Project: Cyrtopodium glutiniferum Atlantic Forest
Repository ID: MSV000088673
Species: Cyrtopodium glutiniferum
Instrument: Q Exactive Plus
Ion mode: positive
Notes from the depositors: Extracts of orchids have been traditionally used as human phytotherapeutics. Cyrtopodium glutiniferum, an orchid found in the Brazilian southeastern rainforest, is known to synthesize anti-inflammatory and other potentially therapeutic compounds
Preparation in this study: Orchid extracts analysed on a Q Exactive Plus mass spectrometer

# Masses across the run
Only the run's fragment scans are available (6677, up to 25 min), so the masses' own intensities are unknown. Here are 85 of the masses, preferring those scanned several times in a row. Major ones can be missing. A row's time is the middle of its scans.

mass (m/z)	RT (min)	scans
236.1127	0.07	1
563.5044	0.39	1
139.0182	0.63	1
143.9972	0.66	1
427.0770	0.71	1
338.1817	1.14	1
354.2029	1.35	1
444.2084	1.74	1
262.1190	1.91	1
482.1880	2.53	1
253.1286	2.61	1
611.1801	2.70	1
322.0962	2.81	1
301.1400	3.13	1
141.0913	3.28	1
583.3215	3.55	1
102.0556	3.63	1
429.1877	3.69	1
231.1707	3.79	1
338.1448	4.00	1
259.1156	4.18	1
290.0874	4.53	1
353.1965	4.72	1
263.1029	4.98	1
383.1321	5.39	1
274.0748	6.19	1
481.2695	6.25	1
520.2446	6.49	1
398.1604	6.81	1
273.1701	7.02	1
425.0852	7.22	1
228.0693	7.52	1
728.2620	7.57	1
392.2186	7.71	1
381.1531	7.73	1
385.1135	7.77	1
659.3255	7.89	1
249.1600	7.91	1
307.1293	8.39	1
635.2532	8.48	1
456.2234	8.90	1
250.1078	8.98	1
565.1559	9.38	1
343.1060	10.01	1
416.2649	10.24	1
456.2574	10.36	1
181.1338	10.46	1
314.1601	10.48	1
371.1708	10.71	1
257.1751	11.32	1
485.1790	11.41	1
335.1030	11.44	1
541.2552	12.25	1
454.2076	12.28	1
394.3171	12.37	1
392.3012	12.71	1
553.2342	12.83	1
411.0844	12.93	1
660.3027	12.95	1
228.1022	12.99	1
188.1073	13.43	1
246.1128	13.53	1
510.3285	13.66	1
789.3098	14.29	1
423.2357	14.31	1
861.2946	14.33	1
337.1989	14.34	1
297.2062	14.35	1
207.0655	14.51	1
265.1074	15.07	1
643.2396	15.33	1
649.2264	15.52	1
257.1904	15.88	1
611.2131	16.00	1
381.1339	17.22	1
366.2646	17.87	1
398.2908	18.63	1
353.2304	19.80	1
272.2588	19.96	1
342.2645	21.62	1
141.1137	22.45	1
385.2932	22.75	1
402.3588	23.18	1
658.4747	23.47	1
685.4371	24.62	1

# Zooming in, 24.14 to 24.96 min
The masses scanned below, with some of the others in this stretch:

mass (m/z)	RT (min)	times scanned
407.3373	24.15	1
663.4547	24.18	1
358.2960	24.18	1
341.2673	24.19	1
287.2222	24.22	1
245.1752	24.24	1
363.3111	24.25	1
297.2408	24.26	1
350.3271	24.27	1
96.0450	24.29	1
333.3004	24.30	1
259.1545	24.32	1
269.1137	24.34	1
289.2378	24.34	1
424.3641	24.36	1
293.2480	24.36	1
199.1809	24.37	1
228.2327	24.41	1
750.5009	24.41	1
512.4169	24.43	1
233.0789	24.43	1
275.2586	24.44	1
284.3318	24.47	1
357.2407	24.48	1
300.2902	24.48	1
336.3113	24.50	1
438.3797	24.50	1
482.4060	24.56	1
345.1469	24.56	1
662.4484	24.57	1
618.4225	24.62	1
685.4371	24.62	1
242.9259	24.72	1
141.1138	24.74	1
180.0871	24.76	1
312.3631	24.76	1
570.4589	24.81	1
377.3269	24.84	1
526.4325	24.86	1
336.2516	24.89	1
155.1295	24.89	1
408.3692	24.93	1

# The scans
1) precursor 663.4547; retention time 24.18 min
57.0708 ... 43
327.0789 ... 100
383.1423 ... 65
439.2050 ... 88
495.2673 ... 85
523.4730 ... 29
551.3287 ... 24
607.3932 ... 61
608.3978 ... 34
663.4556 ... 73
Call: Likely Tris(2,4-di-tert-butylphenyl)phosphate, CC(C)(C)c1ccc(OP(=O)(Oc2ccc(C(C)(C)C)cc2C(C)(C)C)Oc2ccc(C(C)(C)C)cc2C(C)(C)C)c(C(C)(C)C)c1 or a close isomer (C42H63O4P, [M+H]+). Estimated probability 0.77. Likely class: Organic phosphoric acids and derivatives.
Assigned peaks: 57.0708 C4H9+; 327.0789 C18H16O4P+; 383.1423 C22H24O4P+; 439.2050 C26H32O4P+; 495.2673 C30H40O4P+ loss of C12H24; 607.3932 C38H56O4P+ loss of C4H8; 663.4556 precursor
Ranked candidates for C42H63O4P [M+H]+: Tris(2,4-di-tert-butylphenyl)phosphate, CC(C)(C)c1ccc(OP(=O)(Oc2ccc(C(C)(C)C)cc2C(C)(C)C)Oc2ccc(C(C)(C)C)cc2C(C)(C)C)c(C(C)(C)C)c1 (30%); tris(3,5-ditert-butylphenyl) phosphate, CC(C)(C)c1cc(OP(=O)(Oc2cc(C(C)(C)C)cc(C(C)(C)C)c2)Oc2cc(C(C)(C)C)cc(C(C)(C)C)c2)cc(C(C)(C)C)c1 (5%); tris[2-(2,4,4-trimethylpentan-2-yl)phenyl] phosphate, CC(C)(C)CC(C)(C)c1ccccc1OP(=O)(Oc1ccccc1C(C)(C)CC(C)(C)C)Oc1ccccc1C(C)(C)CC(C)(C)C (5%); none of these (60%)

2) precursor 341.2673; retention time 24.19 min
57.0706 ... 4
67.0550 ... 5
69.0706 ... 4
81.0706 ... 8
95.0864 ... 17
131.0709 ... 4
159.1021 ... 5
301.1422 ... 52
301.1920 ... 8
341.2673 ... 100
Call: The ion is C18H38NaO4+. Another ion of the same compound would help confirm this.

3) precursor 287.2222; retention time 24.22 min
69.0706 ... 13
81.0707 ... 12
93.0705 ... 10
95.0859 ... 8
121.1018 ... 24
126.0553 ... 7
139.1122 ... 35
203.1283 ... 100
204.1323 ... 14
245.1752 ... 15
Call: C16H31O4+; most likely C16H30O4 as [M+H]+. No structure assigned. Estimated probability 0.97.
Assigned peaks: 69.0706 C5H9+; 81.0707 C6H9+; 93.0705 C7H9+; 95.0859 C7H11+ loss of C9H20O4; 121.1018 C9H13+; 139.1122 C9H15O+ loss of C7H16O3; 203.1283 C10H19O4+ loss of C6H12; 245.1752 C13H25O4+ loss of C3H6

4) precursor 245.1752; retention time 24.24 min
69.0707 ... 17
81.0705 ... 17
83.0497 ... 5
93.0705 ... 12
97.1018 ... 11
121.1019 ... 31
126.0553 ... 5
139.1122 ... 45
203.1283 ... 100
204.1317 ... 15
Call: C13H25O4+; most likely C13H24O4 as [M+H]+. No structure assigned. Estimated probability 0.97. Likely class: Fatty Acyls.
Assigned peaks: 69.0707 C5H9+ loss of C8H16O4; 81.0705 C6H9+ loss of C7H16O4; 83.0497 C5H7O+ loss of C8H18O3; 93.0705 C7H9+; 97.1018 C7H13+ loss of C6H12O4; 121.1019 C9H13+; 139.1122 C9H15O+ loss of C4H10O3; 203.1283 C10H19O4+ loss of C3H6

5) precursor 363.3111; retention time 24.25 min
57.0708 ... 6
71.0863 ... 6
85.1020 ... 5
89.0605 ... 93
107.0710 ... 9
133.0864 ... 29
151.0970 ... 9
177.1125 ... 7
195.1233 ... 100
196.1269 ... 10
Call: [M+H]+ of C20H42O5; a weak lead is 3,6,9,12-Tetraoxatetracosan-1-ol, CCCCCCCCCCCCOCCOCCOCCOCCO or something close to it. Estimated probability 0.50.
Assigned peaks: 57.0708 C4H9+; 71.0863 C5H11+; 85.1020 C6H13+; 107.0710 C4H11O3+; 151.0970 C6H15O4+; 195.1233 C8H19O5+ loss of C12H24

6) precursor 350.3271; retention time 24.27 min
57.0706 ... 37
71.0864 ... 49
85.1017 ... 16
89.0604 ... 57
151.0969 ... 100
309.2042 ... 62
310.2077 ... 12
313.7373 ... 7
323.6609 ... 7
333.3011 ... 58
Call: [M+NH4]+ of C19H40O4; a weak lead is 2-[2-(2-tridecoxyethoxy)ethoxy]ethanol, CCCCCCCCCCCCCOCCOCCOCCO or something close to it. Estimated probability 0.51.
Assigned peaks: 57.0706 C4H9+; 71.0864 C5H11+; 85.1017 C6H13+; 151.0969 C6H15O4+ loss of C13H29N; 333.3011 C19H41O4+ loss of NH3
Ranked candidates for C19H40O4 [M+NH4]+: 2-[2-(2-tridecoxyethoxy)ethoxy]ethanol, CCCCCCCCCCCCCOCCOCCOCCO (27%); 2-[2-[2-(11-methyldodecoxy)ethoxy]ethoxy]ethanol, CC(C)CCCCCCCCCCOCCOCCOCCO (5%); none of these (68%)

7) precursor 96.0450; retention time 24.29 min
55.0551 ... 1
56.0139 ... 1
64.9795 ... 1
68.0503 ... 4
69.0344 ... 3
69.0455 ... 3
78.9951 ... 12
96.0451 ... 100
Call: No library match. No formula scored well. Losses from the precursor: HCN to 69.0344, CO to 68.0503. By mass alone: 69.0344 C4H5O+, 68.0503 C4H6N+, 56.0139 C2H2NO+.

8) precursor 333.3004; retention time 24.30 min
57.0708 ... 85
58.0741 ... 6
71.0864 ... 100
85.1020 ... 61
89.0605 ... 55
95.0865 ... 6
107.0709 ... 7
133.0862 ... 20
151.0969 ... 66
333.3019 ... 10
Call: Comes out with scan 6, and together they fit one molecule, C19H40O4, as [M+NH4]+ there and [M+H]+ here. [M+H]+ of C19H40O4; a weak lead is 2-[2-(2-tridecoxyethoxy)ethoxy]ethanol, CCCCCCCCCCCCCOCCOCCOCCO or something close to it. Estimated probability 0.64.
Assigned peaks: 57.0708 C4H9+; 71.0864 C5H11+; 85.1020 C6H13+; 95.0865 C7H11+; 107.0709 C4H11O3+; 151.0969 C6H15O4+ loss of C13H26; 333.3019 precursor

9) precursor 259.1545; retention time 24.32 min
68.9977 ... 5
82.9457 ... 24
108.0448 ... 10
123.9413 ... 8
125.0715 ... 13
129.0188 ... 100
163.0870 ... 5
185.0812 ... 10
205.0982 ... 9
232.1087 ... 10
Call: C13H23O5+; most likely C13H22O5 as [M+H]+. No structure assigned. Estimated probability 0.96.
Assigned peaks: 68.9977 C3HO2+ loss of C10H22O3; 129.0188 C5H5O4+ loss of C8H18O; 185.0812 C9H13O4+ loss of C4H10O
Ranked candidates for C13H22O5 [M+H]+: dibutyl 3-oxopentanedioate, CCCCOC(=O)CC(=O)CC(=O)OCCCC (9%); dibutyl 2-acetylpropanedioate, CCCCOC(=O)C(C(C)=O)C(=O)OCCCC (9%); none of these (82%)

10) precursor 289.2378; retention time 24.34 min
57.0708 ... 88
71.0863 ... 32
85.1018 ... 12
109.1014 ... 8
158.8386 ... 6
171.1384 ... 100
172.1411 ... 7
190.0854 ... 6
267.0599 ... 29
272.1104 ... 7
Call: C16H33O4+; most likely C16H32O4 as [M+H]+. No structure assigned. Estimated probability 0.98.
Assigned peaks: 57.0708 C4H9+; 71.0863 C5H11+; 85.1018 C6H13+; 109.1014 C8H13+; 171.1384 C10H19O2+ loss of C6H14O2
Ranked candidates for C16H32O4 [M+H]+: 2-(2-butoxyethoxy)ethyl 2-ethylhexanoate, CCCCOCCOCCOC(=O)C(CC)CCCC (43%); CCCCOCCOCCOC(=O)C(CCC)CCC (in silico) (4%); none of these (53%)

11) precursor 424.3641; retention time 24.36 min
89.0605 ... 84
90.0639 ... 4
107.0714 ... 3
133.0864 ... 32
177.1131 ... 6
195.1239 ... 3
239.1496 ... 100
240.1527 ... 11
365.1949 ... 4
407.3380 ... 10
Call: Likely Laureth-5, CCCCCCCCCCCCOCCOCCOCCOCCOCCO or a close isomer (C22H46O6, [M+NH4]+). Estimated probability 0.77.
Assigned peaks: 239.1496 C10H23O6+ loss of C12H27N; 407.3380 C22H47O6+ loss of NH3
Ranked candidates for C22H46O6 [M+NH4]+: Laureth-5, CCCCCCCCCCCCOCCOCCOCCOCCOCCO (25%); CCCCCCCCCCC(C)OCCOCCOCCOCCOCCO (17%); CCCCCCCCCC(CC)OCCOCCOCCOCCOCCO (9%); CCCCCCCC(CCCC)OCCOCCOCCOCCOCCO (4%); none of these (45%)

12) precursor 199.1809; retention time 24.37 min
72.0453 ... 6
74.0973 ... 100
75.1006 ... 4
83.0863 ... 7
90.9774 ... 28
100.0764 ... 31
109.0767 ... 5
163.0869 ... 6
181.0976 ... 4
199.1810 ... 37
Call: C11H23N2O+; most likely C11H22N2O as [M+H]+. No structure assigned. Estimated probability 0.91. Likely class: Organic carbonic acids and derivatives. This scan alone may not settle the call.
Assigned peaks: 72.0453 C3H6NO+ loss of C8H17N; 74.0973 C4H12N+ loss of C7H11NO; 83.0863 C6H11+ loss of C5H12N2O; 100.0764 C5H10NO+ loss of C6H13N; 109.0767 C6H9N2+; 199.1810 precursor
Ranked candidates for C11H22N2O [M+H]+: 3-cyclohexyl-1,1-diethylurea, CCN(CC)C(=O)NC1CCCCC1 (15%); 3-(cyclopentylmethyl)-1,1-diethylurea, CCN(CC)C(=O)NCC1CCCC1 (5%); none of these (80%)

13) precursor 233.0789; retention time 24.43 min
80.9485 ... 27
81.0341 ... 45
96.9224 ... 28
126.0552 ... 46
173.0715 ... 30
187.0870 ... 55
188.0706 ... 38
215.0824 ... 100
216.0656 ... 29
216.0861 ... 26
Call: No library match. No formula scored well. By mass alone: 173.0715 C10H9N2O+, 126.0552 C6H8NO2+, 81.0341 C5H5O+.

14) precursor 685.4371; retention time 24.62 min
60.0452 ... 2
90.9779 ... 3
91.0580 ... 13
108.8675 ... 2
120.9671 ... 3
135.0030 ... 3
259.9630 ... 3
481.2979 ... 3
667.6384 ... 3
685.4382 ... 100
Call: The ion is C42H63NaO4P+. Another ion of the same compound would help confirm this.

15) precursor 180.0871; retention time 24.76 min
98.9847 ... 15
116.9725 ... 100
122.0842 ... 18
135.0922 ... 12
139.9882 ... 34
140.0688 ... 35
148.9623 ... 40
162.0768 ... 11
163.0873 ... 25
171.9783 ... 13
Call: C6H14NO5+; most likely C6H13NO5 as [M+H]+. No structure assigned. Some main peaks are unassigned, so the spectrum may be mixed.

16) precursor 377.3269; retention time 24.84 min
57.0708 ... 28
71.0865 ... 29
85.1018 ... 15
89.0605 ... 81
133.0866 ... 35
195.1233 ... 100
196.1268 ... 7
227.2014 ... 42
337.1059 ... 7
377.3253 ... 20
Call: [M+H]+ of C21H44O5; a weak lead is 2-[2-[2-(2-tridecoxyethoxy)ethoxy]ethoxy]ethanol, CCCCCCCCCCCCCOCCOCCOCCOCCO or something close to it. Estimated probability 0.54.
Assigned peaks: 57.0708 C4H9+; 71.0865 C5H11+; 85.1018 C6H13+; 195.1233 C8H19O5+ loss of C13H26; 377.3253 precursor

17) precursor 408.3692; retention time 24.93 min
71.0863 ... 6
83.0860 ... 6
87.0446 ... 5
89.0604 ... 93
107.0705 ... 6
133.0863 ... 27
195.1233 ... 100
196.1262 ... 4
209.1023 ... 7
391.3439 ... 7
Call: [M+NH4]+ of C22H46O5; a weak lead is 2-[2-[2-(2-tetradecoxyethoxy)ethoxy]ethoxy]ethanol, CCCCCCCCCCCCCCOCCOCCOCCOCCO or something close to it. Estimated probability 0.62. Likely class: Organooxygen compounds.
Assigned peaks: 71.0863 C5H11+; 83.0860 C6H11+; 87.0446 C4H7O2+; 107.0705 C4H11O3+; 195.1233 C8H19O5+; 391.3439 C22H47O5+ loss of NH3

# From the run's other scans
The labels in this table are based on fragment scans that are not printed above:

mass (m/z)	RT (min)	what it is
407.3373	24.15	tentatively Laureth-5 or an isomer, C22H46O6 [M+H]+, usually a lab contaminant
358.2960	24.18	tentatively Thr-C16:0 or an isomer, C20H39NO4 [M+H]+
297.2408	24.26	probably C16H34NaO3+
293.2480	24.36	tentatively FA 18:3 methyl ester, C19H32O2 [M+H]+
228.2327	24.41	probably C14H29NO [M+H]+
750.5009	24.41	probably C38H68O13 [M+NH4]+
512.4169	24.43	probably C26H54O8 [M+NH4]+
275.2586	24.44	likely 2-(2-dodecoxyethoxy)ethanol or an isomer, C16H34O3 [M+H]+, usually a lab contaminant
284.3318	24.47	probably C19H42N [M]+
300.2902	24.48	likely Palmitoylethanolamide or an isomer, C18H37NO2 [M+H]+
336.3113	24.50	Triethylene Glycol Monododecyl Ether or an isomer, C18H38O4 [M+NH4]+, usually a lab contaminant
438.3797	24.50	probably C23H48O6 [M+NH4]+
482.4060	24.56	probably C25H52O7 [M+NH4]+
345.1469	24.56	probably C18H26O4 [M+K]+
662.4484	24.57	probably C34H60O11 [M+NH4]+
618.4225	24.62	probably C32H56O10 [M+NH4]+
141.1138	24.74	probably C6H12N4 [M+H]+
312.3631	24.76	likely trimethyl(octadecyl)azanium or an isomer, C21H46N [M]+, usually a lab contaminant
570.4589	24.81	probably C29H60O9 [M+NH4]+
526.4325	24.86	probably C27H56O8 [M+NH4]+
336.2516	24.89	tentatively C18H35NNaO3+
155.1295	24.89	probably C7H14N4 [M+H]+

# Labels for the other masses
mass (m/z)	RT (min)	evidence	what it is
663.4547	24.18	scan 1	likely Tris(2,4-di-tert-butylphenyl)phosphate or an isomer, C42H63O4P [M+H]+, usually a lab contaminant
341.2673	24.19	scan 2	probably C18H38NaO4+
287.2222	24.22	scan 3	probably C16H30O4 [M+H]+
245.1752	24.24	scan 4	probably C13H24O4 [M+H]+
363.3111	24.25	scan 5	tentatively 3,6,9,12-Tetraoxatetracosan-1-ol or an isomer, C20H42O5 [M+H]+, usually a lab contaminant
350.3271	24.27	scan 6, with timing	probably [M+NH4]+ of the molecule that gives 333.3004 (tentatively 2-[2-(2-tridecoxyethoxy)ethoxy]ethanol or an isomer), usually a lab contaminant
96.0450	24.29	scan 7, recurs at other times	unlabelled (perhaps background, or a peak's tail)
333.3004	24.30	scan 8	tentatively 2-[2-(2-tridecoxyethoxy)ethoxy]ethanol or an isomer, C19H40O4 [M+H]+, usually a lab contaminant
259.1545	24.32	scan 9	probably C13H22O5 [M+H]+
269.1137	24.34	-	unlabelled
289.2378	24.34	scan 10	probably C16H32O4 [M+H]+
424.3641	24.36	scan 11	likely Laureth-5 or an isomer, C22H46O6 [M+NH4]+, usually a lab contaminant
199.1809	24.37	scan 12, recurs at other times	probably C11H22N2O [M+H]+ (perhaps background, or a peak's tail)
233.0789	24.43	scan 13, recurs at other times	unlabelled (perhaps background, or a peak's tail)
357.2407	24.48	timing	probably [M+K]+ of the molecule that gives 336.3113 (Triethylene Glycol Monododecyl Ether or an isomer), usually a lab contaminant
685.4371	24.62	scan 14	probably C42H63NaO4P+
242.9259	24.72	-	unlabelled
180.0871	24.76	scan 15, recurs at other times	probably C6H13NO5 [M+H]+ (the spectrum may be mixed) (perhaps background, or a peak's tail)
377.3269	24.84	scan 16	tentatively 2-[2-[2-(2-tridecoxyethoxy)ethoxy]ethoxy]ethanol or an isomer, C21H44O5 [M+H]+, usually a lab contaminant
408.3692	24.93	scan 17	tentatively 2-[2-[2-(2-tetradecoxyethoxy)ethoxy]ethoxy]ethanol or an isomer, C22H46O5 [M+NH4]+, usually a lab contaminant

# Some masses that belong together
- At 24.30 min, 2 masses probably come from one molecule, tentatively 2-[2-(2-tridecoxyethoxy)ethoxy]ethanol or an isomer (C19H40O4), usually a lab contaminant: 333.3004 [M+H]+ and 350.3271 [M+NH4]+.
- At 24.50 min, 2 masses probably come from one molecule, Triethylene Glycol Monododecyl Ether or an isomer (C18H38O4), usually a lab contaminant: 336.3113 [M+NH4]+ and 357.2407 [M+K]+.